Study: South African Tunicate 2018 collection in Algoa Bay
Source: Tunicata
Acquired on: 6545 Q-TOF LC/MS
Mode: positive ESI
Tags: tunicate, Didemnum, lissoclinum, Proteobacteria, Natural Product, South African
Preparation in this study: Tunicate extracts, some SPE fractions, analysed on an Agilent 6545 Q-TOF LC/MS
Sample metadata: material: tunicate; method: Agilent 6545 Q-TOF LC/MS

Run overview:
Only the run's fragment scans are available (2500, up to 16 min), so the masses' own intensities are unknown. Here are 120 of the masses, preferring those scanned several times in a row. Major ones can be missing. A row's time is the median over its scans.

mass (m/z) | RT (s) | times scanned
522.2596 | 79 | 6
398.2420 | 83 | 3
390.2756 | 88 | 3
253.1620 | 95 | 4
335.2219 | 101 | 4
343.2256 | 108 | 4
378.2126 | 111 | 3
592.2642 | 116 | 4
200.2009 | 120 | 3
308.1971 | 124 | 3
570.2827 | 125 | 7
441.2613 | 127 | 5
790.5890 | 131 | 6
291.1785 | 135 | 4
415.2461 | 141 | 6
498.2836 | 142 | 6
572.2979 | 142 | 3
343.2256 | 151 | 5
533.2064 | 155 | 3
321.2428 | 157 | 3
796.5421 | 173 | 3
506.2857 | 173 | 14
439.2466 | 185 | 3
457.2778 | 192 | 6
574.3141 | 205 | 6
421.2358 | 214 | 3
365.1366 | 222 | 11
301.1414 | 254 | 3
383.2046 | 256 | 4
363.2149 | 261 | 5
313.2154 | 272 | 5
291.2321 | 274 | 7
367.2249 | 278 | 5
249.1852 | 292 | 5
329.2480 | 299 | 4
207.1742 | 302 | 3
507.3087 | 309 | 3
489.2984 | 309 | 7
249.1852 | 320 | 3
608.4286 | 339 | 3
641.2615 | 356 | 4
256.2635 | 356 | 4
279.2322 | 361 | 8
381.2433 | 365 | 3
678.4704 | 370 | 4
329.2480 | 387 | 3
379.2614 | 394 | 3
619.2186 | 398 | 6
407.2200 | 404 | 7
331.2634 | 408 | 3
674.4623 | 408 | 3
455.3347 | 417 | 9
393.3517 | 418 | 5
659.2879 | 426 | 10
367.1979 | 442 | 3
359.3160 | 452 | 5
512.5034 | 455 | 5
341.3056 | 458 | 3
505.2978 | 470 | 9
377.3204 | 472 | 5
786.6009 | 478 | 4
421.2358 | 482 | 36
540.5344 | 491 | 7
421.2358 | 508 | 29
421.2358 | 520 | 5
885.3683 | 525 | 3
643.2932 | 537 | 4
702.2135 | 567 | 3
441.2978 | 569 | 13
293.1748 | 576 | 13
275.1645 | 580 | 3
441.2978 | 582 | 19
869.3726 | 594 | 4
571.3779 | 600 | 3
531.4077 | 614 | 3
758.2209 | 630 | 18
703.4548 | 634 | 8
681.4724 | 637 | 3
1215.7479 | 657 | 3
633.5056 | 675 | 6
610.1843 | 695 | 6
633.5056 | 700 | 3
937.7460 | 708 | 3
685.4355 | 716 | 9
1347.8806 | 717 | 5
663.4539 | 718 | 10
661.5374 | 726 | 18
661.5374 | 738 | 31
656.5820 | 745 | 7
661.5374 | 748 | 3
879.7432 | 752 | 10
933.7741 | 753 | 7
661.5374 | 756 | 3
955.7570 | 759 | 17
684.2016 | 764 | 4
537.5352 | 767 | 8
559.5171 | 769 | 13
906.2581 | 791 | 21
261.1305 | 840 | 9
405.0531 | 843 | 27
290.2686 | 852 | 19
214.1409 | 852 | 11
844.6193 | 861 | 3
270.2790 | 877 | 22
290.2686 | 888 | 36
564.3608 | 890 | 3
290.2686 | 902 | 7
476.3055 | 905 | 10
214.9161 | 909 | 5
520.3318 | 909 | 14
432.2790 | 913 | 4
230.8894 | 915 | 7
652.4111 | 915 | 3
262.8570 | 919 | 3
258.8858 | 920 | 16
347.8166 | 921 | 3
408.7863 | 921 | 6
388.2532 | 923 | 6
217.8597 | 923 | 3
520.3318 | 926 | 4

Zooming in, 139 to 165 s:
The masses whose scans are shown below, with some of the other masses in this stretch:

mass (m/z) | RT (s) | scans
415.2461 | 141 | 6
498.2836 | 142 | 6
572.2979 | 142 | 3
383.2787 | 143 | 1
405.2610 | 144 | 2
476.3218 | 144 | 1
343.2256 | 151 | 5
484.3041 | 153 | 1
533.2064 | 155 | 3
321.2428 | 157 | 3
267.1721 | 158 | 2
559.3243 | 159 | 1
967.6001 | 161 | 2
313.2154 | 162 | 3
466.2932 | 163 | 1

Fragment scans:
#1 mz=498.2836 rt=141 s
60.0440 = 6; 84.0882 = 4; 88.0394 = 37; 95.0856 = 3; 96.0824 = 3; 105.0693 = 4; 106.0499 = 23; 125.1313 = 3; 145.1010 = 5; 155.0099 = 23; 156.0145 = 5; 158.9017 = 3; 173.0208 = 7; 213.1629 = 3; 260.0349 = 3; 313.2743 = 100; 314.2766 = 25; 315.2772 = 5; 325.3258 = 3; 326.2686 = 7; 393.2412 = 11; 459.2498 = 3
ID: Likely the lipid LPS 16:0 (C22H44NO9P, [M+H]+).
Peak assignments:
60.0440 = C2H6NO+
88.0394 = C3H6NO2+
106.0499 = C3H8NO3+
145.1010 = C11H13+
155.0099 = C3H8O5P+
173.0208 = C3H10O6P+
313.2743 = C19H37O3+
326.2686 = C19H36NO3+
393.2412 = C19H38O6P+

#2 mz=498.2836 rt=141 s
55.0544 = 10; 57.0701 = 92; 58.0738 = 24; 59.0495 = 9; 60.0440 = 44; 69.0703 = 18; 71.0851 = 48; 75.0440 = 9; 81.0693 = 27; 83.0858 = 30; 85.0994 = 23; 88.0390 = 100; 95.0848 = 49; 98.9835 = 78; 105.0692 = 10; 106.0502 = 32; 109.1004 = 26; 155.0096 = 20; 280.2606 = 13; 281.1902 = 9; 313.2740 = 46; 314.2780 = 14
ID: Tentatively the lipid LPS 16:0 (C22H44NO9P, [M+H]+).
Peak assignments:
55.0544 = C4H7+
57.0701 = C4H9+
59.0495 = C3H7O+
60.0440 = C2H6NO+
69.0703 = C5H9+
71.0851 = C5H11+
75.0440 = C3H7O2+
81.0693 = C6H9+
83.0858 = C6H11+
88.0390 = C3H6NO2+
95.0848 = C7H11+
98.9835 = H4O4P+
105.0692 = C8H9+
106.0502 = C3H8NO3+
109.1004 = C8H13+
155.0096 = C3H8O5P+
313.2740 = C19H37O3+

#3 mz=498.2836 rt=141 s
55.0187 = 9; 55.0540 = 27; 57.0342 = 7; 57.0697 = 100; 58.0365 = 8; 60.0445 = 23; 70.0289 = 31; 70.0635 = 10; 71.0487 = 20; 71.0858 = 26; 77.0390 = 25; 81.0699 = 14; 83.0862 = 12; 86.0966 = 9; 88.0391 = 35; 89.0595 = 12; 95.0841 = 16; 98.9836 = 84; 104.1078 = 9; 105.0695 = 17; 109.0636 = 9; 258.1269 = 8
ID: Likely the lipid LPS 16:0 (C22H44NO9P, [M+H]+). This scan alone may not settle the call.
Peak assignments:
55.0187 = C3H3O+
55.0540 = C4H7+
57.0342 = C3H5O+
57.0697 = C4H9+
60.0445 = C2H6NO+
70.0289 = C3H4NO+
71.0487 = C4H7O+
71.0858 = C5H11+
77.0390 = C6H5+
81.0699 = C6H9+
83.0862 = C6H11+
86.0966 = C5H12N+
88.0391 = C3H6NO2+
89.0595 = C4H9O2+
98.9836 = H4O4P+
104.1078 = C5H14NO+
105.0695 = C8H9+
258.1269 = C19H16N+

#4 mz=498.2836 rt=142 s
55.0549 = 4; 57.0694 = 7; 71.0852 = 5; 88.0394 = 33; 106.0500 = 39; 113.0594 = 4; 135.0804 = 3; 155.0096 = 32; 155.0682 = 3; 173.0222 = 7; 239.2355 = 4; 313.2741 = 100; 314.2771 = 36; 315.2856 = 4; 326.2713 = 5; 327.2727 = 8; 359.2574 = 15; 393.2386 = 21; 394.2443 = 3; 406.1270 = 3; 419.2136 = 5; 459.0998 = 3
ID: Likely the lipid LPS 16:0 (C22H44NO9P, [M+H]+).
Peak assignments:
55.0549 = C4H7+
57.0694 = C4H9+
71.0852 = C5H11+
88.0394 = C3H6NO2+
106.0500 = C3H8NO3+
155.0096 = C3H8O5P+
239.2355 = C16H31O+
313.2741 = C19H37O3+
393.2386 = C19H38O6P+

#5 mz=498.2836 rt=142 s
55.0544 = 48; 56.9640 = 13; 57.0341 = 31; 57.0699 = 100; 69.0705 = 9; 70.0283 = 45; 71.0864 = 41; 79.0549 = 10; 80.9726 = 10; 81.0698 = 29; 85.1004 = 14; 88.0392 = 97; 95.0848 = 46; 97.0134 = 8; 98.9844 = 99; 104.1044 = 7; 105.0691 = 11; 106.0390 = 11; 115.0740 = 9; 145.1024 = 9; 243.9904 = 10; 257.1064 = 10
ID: Tentative composition C22H45NO9P+.
Peak assignments:
55.0544 = C4H7+
57.0341 = C3H5O+
57.0699 = C4H9+
69.0705 = C5H9+
70.0283 = C3H4NO+
71.0864 = C5H11+
79.0549 = C6H7+
80.9726 = H2O3P+
81.0698 = C6H9+
85.1004 = C6H13+
88.0392 = C3H6NO2+
95.0848 = C7H11+
98.9844 = H4O4P+
105.0691 = C8H9+

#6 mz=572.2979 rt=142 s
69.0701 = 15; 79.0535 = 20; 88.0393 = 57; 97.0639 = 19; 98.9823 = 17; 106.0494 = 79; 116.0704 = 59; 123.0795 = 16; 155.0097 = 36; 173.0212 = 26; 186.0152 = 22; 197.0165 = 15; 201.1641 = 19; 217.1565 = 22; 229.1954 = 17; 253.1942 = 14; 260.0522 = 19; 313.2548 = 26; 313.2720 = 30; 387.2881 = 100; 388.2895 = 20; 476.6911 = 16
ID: Likely the lipid LPS 22:5 (C28H46NO9P, [M+H]+).
Peak assignments:
69.0701 = C5H9+
79.0535 = C6H7+
88.0393 = C3H6NO2+
97.0639 = C6H9O+
106.0494 = C3H8NO3+
116.0704 = C5H10NO2+
123.0795 = C8H11O+
155.0097 = C3H8O5P+
173.0212 = C3H10O6P+
186.0152 = C3H9NO6P+
201.1641 = C15H21+
229.1954 = C17H25+
253.1942 = C19H25+
260.0522 = C6H15NO8P+
313.2720 = C19H37O3+
387.2881 = C25H39O3+

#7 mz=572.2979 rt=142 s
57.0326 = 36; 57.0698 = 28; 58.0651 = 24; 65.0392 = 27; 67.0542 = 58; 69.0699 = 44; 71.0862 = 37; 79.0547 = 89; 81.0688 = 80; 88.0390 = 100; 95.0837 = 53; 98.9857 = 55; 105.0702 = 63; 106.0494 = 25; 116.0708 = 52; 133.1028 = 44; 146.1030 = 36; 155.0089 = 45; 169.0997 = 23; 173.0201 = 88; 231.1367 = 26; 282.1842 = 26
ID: Tentatively the lipid LPS 22:5 (C28H46NO9P, [M+H]+). This scan alone may not settle the call.
Peak assignments:
57.0326 = C3H5O+
57.0698 = C4H9+
58.0651 = C3H8N+
65.0392 = C5H5+
67.0542 = C5H7+
69.0699 = C5H9+
71.0862 = C5H11+
79.0547 = C6H7+
88.0390 = C3H6NO2+
105.0702 = C8H9+
106.0494 = C3H8NO3+
116.0708 = C5H10NO2+
169.0997 = C6H18O3P+
173.0201 = C3H10O6P+
231.1367 = C15H19O2+

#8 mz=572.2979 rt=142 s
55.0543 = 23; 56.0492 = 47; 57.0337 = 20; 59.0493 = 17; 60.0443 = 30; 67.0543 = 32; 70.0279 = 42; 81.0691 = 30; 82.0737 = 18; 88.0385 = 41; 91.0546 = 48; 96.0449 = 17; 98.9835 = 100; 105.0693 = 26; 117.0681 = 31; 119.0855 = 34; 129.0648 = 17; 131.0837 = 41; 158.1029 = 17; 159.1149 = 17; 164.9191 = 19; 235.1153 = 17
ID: Tentatively the lipid LPS 22:5 (C28H46NO9P, [M+H]+). This scan alone may not settle the call.
Peak assignments:
55.0543 = C4H7+
56.0492 = C3H6N+
57.0337 = C3H5O+
59.0493 = C3H7O+
60.0443 = C2H6NO+
67.0543 = C5H7+
70.0279 = C3H4NO+
81.0691 = C6H9+
88.0385 = C3H6NO2+
91.0546 = C7H7+
96.0449 = C5H6NO+
98.9835 = H4O4P+
105.0693 = C8H9+
119.0855 = C9H11+

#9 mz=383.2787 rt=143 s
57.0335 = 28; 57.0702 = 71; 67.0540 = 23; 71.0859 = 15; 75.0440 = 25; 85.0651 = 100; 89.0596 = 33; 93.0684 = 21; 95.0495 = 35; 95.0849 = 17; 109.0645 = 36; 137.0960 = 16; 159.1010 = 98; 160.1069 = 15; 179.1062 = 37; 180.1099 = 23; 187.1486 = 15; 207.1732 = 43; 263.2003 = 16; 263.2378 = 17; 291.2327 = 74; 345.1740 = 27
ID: Tentative composition C22H39O5+.
Structure candidates for C22H38O5 [M+H]+, most likely first:
CCCCCCCCCCCCCC=C1CC(CO)(COC(C)=O)OC1=O 4%
CC(C)CC(=O)OCC1(CO)CC(=CCC(CC(C)C)CC(C)C)C(=O)O1 4%
4-O-acetyl hygrophorone A14, CCCCCCCCCCCCCCC(O)C1(O)C(=O)C=CC1OC(C)=O 4%
other 88%
Peak assignments:
57.0335 = C3H5O+
57.0702 = C4H9+
67.0540 = C5H7+
71.0859 = C5H11+
75.0440 = C3H7O2+
85.0651 = C5H9O+
95.0495 = C6H7O+
95.0849 = C7H11+
109.0645 = C7H9O+
137.0960 = C9H13O+
159.1010 = C8H15O3+
179.1062 = C11H15O2+
187.1486 = C14H19+
207.1732 = C14H23O+
263.2003 = C17H27O2+
263.2378 = C18H31O+
291.2327 = C19H31O2+ loss of C3H8O3

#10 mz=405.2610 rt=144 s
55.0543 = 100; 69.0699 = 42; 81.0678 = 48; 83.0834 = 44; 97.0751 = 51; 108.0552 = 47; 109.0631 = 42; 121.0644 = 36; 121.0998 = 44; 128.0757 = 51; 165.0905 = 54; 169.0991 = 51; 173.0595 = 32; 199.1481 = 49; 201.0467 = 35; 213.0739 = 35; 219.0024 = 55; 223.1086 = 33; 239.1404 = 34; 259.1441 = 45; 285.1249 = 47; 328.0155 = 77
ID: [M+Na]+ of C22H38O5; best candidate, uncertain: misoprostol, CCCCC(C)(O)CC=CC1C(O)CC(=O)C1CCCCCCC(=O)OC.

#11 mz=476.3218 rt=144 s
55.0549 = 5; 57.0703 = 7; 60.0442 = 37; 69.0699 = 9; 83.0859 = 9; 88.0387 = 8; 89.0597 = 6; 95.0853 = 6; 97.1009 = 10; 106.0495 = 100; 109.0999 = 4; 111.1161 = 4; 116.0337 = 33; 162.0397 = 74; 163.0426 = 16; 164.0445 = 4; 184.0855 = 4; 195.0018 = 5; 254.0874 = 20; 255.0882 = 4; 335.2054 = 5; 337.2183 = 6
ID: Low-mass fragments fit 116.0337 C4H6NO3+, 106.0495 C3H8NO3+, 97.1009 C7H13+, 95.0853 C7H11+, 89.0597 C4H9O2+, 88.0387 C3H6NO2+, 83.0859 C6H11+, 69.0699 C5H9+, 60.0442 C2H6NO+, 57.0703 C4H9+, 55.0549 C4H7+.

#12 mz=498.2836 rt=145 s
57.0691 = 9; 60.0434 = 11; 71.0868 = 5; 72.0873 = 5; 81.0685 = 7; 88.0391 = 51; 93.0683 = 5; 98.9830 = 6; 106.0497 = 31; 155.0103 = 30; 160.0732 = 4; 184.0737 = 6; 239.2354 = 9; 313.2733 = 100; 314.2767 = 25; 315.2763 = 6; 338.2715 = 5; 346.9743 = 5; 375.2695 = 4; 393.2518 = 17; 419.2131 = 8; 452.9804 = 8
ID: Tentatively the lipid LPS 16:0 (C22H44NO9P, [M+H]+).
Peak assignments:
57.0691 = C4H9+
88.0391 = C3H6NO2+
106.0497 = C3H8NO3+
155.0103 = C3H8O5P+
184.0737 = C5H15NO4P+
313.2733 = C19H37O3+
393.2518 = C22H35NO5+•

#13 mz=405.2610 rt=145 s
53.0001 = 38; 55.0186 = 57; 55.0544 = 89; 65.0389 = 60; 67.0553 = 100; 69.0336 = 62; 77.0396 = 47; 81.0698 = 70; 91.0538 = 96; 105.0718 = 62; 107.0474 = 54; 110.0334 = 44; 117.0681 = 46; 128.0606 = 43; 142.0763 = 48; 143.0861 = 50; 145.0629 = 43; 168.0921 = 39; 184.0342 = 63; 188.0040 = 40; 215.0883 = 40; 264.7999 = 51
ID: Low-mass fragments fit 143.0861 C11H11+, 91.0538 C7H7+, 81.0698 C6H9+, 69.0336 C4H5O+, 65.0389 C5H5+, 55.0544 C4H7+, 55.0186 C3H3O+. Possible markers: 91.0538 (benzyl or tropylium).

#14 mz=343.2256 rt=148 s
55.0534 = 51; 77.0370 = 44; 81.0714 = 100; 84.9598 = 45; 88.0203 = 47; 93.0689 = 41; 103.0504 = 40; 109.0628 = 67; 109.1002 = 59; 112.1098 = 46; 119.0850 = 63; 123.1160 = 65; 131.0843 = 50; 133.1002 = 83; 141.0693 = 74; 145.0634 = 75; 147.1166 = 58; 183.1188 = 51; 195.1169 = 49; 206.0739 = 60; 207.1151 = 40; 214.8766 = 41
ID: Ion formula C22H31O3+; adduct and structure open. This scan alone may not settle the call.

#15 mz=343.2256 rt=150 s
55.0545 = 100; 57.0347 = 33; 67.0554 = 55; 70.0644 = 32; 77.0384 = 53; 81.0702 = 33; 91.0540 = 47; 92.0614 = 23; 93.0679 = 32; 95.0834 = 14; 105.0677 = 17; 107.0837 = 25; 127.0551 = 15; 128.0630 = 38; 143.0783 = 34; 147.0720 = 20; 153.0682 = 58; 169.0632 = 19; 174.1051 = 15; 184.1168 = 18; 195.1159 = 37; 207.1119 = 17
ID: Low-mass fragments fit 91.0540 C7H7+, 81.0702 C6H9+, 77.0384 C6H5+, 70.0644 C4H8N+, 55.0545 C4H7+. Possible markers: 91.0540 (benzyl or tropylium), 70.0644 (proline immonium).

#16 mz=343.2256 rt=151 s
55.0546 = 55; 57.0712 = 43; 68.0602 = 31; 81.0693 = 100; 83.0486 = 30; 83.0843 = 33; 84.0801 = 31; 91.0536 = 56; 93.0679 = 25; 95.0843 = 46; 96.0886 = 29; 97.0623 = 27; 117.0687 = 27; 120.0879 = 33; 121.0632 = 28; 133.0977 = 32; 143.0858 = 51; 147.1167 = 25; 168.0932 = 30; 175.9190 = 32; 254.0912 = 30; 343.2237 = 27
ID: Low-mass fragments fit 147.1167 C11H15+, 143.0858 C11H11+, 91.0536 C7H7+, 84.0801 C5H10N+, 81.0693 C6H9+, 55.0546 C4H7+. Possible markers: 91.0536 (benzyl or tropylium), 84.0801 (lysine or pipecolate immonium).

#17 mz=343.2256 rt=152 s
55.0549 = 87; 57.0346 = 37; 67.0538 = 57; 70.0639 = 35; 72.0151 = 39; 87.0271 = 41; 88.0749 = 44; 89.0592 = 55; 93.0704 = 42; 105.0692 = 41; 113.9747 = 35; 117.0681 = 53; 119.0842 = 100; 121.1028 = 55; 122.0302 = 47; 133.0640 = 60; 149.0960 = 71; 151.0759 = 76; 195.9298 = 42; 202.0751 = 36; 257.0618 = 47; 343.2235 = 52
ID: Low-mass fragments fit 151.0759 C9H11O2+, 105.0692 C8H9+, 93.0704 C7H9+, 89.0592 C4H9O2+, 88.0749 C4H10NO+, 67.0538 C5H7+, 55.0549 C4H7+. Possible markers: 89.0592 (polyethylene glycol unit).

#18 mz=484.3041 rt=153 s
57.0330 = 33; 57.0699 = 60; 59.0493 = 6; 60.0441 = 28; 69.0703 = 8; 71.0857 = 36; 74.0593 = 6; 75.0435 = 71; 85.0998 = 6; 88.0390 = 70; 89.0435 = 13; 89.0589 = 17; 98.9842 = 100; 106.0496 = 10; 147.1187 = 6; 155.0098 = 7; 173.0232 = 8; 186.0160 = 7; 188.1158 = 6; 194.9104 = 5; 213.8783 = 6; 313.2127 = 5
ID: Likely the lipid LPS O-16:0 (C22H46NO8P, [M+H]+).
Peak assignments:
57.0330 = C3H5O+
57.0699 = C4H9+
59.0493 = C3H7O+
60.0441 = C2H6NO+
69.0703 = C5H9+
71.0857 = C5H11+
74.0593 = C3H8NO+
75.0435 = C3H7O2+
88.0390 = C3H6NO2+
89.0589 = C4H9O2+
98.9842 = H4O4P+
106.0496 = C3H8NO3+
155.0098 = C3H8O5P+
186.0160 = C3H9NO6P+
313.2127 = C14H34O5P+

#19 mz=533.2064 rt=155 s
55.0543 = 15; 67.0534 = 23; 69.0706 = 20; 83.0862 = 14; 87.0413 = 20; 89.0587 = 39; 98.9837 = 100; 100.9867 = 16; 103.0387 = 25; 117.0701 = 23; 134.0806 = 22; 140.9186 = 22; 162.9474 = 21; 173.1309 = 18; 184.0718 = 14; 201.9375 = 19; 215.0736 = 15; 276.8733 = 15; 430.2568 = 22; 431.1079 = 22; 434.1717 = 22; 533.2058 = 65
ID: Low-mass fragments fit 134.0806 C5H12NO3+, 117.0701 C9H9+, 103.0387 C4H7O3+, 89.0587 C4H9O2+, 83.0862 C6H11+, 69.0706 C5H9+, 67.0534 C5H7+, 55.0543 C4H7+. Possible markers: 89.0587 (polyethylene glycol unit).

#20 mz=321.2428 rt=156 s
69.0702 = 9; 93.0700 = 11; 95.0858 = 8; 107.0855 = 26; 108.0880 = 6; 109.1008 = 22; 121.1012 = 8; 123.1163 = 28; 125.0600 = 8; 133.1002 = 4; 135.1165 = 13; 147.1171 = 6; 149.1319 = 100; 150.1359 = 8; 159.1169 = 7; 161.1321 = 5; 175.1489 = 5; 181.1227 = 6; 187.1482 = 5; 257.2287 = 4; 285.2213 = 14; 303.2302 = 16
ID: Level 3: related to the [M+H]+ ion of 7-ethenyl-1,4a,7-trimethyl-3,4,4b,5,6,9,10,10a-octahydro-2H-phenanthrene-1-carboxylic acid, C=CC1(C)C=C2CCC3C(C)(C(=O)O)CCCC3(C)C2CC1, with +H2O (+18.0106 Da). That gives C20H33O3+. The link is tentative.
Peak assignments:
69.0702 = C5H9+
93.0700 = C7H9+
95.0858 = C7H11+
107.0855 = C8H11+
109.1008 = C8H13+
121.1012 = C9H13+
123.1163 = C9H15+
133.1002 = C10H13+
135.1165 = C10H15+
147.1171 = C11H15+
149.1319 = C11H17+
159.1169 = C12H15+
161.1321 = C12H17+
175.1489 = C13H19+
187.1482 = C14H19+
285.2213 = C20H29O+ loss of 2 H2O
303.2302 = C20H31O2+ loss of H2O

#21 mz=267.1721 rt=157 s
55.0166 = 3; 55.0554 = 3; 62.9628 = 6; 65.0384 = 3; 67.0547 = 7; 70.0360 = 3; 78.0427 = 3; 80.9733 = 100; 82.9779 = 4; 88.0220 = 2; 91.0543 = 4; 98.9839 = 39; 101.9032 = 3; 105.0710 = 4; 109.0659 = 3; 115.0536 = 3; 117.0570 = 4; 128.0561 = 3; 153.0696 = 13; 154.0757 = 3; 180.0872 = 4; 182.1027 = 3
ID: [M+H]+ of C12H27O4P; best candidate, uncertain: Tributyl phosphate, CCCCOP(=O)(OCCCC)OCCCC. Class: Organic phosphoric acids and derivatives.
Structure candidates for C12H27O4P [M+H]+, most likely first:
Tributyl phosphate, CCCCOP(=O)(OCCCC)OCCCC 56%
Triisobutyl phosphate, CC(C)COP(=O)(OCC(C)C)OCC(C)C 21%
other 23%
Peak assignments:
67.0547 = C5H7+
80.9733 = H2O3P+
91.0543 = C7H7+
98.9839 = H4O4P+

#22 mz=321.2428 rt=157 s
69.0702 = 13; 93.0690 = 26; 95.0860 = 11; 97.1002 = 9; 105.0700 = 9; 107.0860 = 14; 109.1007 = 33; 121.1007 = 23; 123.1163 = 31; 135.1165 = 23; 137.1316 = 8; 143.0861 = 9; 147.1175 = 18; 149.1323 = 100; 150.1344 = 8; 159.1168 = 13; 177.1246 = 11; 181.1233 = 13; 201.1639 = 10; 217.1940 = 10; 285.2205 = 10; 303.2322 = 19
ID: Likely formula C20H32O3 ([M+H]+, ion C20H33O3+). Class: Prenol lipids.
Peak assignments:
69.0702 = C5H9+
93.0690 = C7H9+
95.0860 = C7H11+
97.1002 = C7H13+
105.0700 = C8H9+
107.0860 = C8H11+
109.1007 = C8H13+
121.1007 = C9H13+
123.1163 = C9H15+
135.1165 = C10H15+
137.1316 = C10H17+
143.0861 = C11H11+
147.1175 = C11H15+
149.1323 = C11H17+
159.1168 = C12H15+
201.1639 = C15H21+
217.1940 = C16H25+
285.2205 = C20H29O+ loss of 2 H2O
303.2322 = C20H31O2+ loss of H2O

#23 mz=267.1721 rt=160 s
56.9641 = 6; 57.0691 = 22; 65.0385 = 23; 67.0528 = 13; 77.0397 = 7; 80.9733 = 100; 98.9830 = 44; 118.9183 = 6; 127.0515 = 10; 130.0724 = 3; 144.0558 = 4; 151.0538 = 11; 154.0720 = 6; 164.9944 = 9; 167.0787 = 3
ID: Likely formula C12H27O4P ([M+H]+, ion C12H28O4P+).
Peak assignments:
57.0691 = C4H9+
65.0385 = C5H5+
80.9733 = H2O3P+
127.0515 = C3H12O3P+

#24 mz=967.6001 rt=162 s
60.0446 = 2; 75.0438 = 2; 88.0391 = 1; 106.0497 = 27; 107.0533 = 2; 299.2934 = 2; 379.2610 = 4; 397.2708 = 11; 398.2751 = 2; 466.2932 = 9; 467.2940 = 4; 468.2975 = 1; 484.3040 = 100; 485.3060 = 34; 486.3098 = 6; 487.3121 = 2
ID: Tentatively the lipid LPS O-16:0 (C22H46NO8P, [2M+H]+). This ion alone may not settle the call.
Peak assignments:
106.0497 = C3H8NO3+

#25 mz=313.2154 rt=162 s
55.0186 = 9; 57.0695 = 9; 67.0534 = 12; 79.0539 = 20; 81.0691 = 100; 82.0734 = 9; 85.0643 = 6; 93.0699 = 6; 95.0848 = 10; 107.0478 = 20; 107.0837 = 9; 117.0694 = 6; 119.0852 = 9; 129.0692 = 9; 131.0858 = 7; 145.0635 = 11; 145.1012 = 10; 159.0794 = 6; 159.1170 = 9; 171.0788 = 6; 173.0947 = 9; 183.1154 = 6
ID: Ion formula C21H29O2+; adduct and structure open.
Structure candidates for C21H28O2 [M+H]+, most likely first:
Tibolone, C#CC1(O)CCC2C3C(C)CC4=C(CCC(=O)C4)C3CCC21C 9%
dydrogesterone, CC(=O)C1CCC2C3C=CC4=CC(=O)CCC4(C)C3CCC12C 4%
other 87%
Peak assignments:
55.0186 = C3H3O+
57.0695 = C4H9+
67.0534 = C5H7+
79.0539 = C6H7+
81.0691 = C6H9+
85.0643 = C5H9O+
93.0699 = C7H9+
95.0848 = C7H11+
117.0694 = C9H9+
119.0852 = C9H11+
129.0692 = C10H9+
131.0858 = C10H11+
145.1012 = C11H13+
159.0794 = C11H11O+
159.1170 = C12H15+

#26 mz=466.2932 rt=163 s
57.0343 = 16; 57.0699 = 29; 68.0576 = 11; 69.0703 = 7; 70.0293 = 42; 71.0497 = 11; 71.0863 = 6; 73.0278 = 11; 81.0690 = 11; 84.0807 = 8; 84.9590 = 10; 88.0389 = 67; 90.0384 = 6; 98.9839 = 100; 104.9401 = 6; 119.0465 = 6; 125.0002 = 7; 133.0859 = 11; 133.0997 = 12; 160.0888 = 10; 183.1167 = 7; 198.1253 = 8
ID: Appears at about the same time as scan 24, and the two masses fit one molecule, C22H46NO8P, as [2M+H]+ there and [M+H-H2O]+ here. Without that clue: Tentative formulas, best first: C22H45NO7P+, score 0.67. Top candidate: [M+H]+ of C22H44NO7P. Assuming C22H45NO7P+: assigned product ions: 198.1253 C7H21NO3P+, 183.1167 C14H15+, 133.0859 C6H13O3+, 125.0002 C2H6O4P+, 98.9839 H4O4P+, 88.0389 C3H6NO2+, 84.0807 C5H10N+, 81.0690 C6H9+, 73.0278 C3H5O2+, 71.0863 C5H11+, 71.0497 C4H7O+, 70.0293 C3H4NO+, 69.0703 C5H9+, 57.0699 C4H9+, 57.0343 C3H5O+.

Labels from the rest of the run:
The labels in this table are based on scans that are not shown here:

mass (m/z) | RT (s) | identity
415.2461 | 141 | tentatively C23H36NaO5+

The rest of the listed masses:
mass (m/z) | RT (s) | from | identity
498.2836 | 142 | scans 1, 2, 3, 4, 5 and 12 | likely LPS 16:0, C22H44NO9P [M+H]+
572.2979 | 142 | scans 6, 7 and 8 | likely LPS 22:5, C28H46NO9P [M+H]+
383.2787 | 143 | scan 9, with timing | probably [M+H]+ of the molecule that gives 405.2610 (tentatively misoprostol)
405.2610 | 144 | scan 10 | tentatively misoprostol, C22H38O5 [M+Na]+
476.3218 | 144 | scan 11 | unlabelled
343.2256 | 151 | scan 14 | probably C22H31O3+
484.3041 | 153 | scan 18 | likely LPS O-16:0, C22H46NO8P [M+H]+
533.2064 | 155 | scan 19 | unlabelled
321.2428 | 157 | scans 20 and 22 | probably C20H32O3 [M+H]+
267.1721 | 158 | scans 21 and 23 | tentatively Tributyl phosphate, C12H27O4P [M+H]+, usually a lab contaminant
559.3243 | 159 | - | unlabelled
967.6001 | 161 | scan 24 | tentatively LPS O-16:0, C22H46NO8P [2M+H]+
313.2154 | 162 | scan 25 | C21H29O2+
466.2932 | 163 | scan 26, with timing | probably [M+H-H2O]+ of the molecule that gives 967.6001 (tentatively LPS O-16:0)

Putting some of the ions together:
- At 144 s, 2 masses probably come from one molecule, tentatively misoprostol (C22H38O5): 405.2610 [M+Na]+ and 383.2787 [M+H]+.
- At 161 s, 2 masses probably come from one molecule, tentatively LPS O-16:0 (C22H46NO8P): 967.6001 [2M+H]+ and 466.2932 [M+H-H2O]+.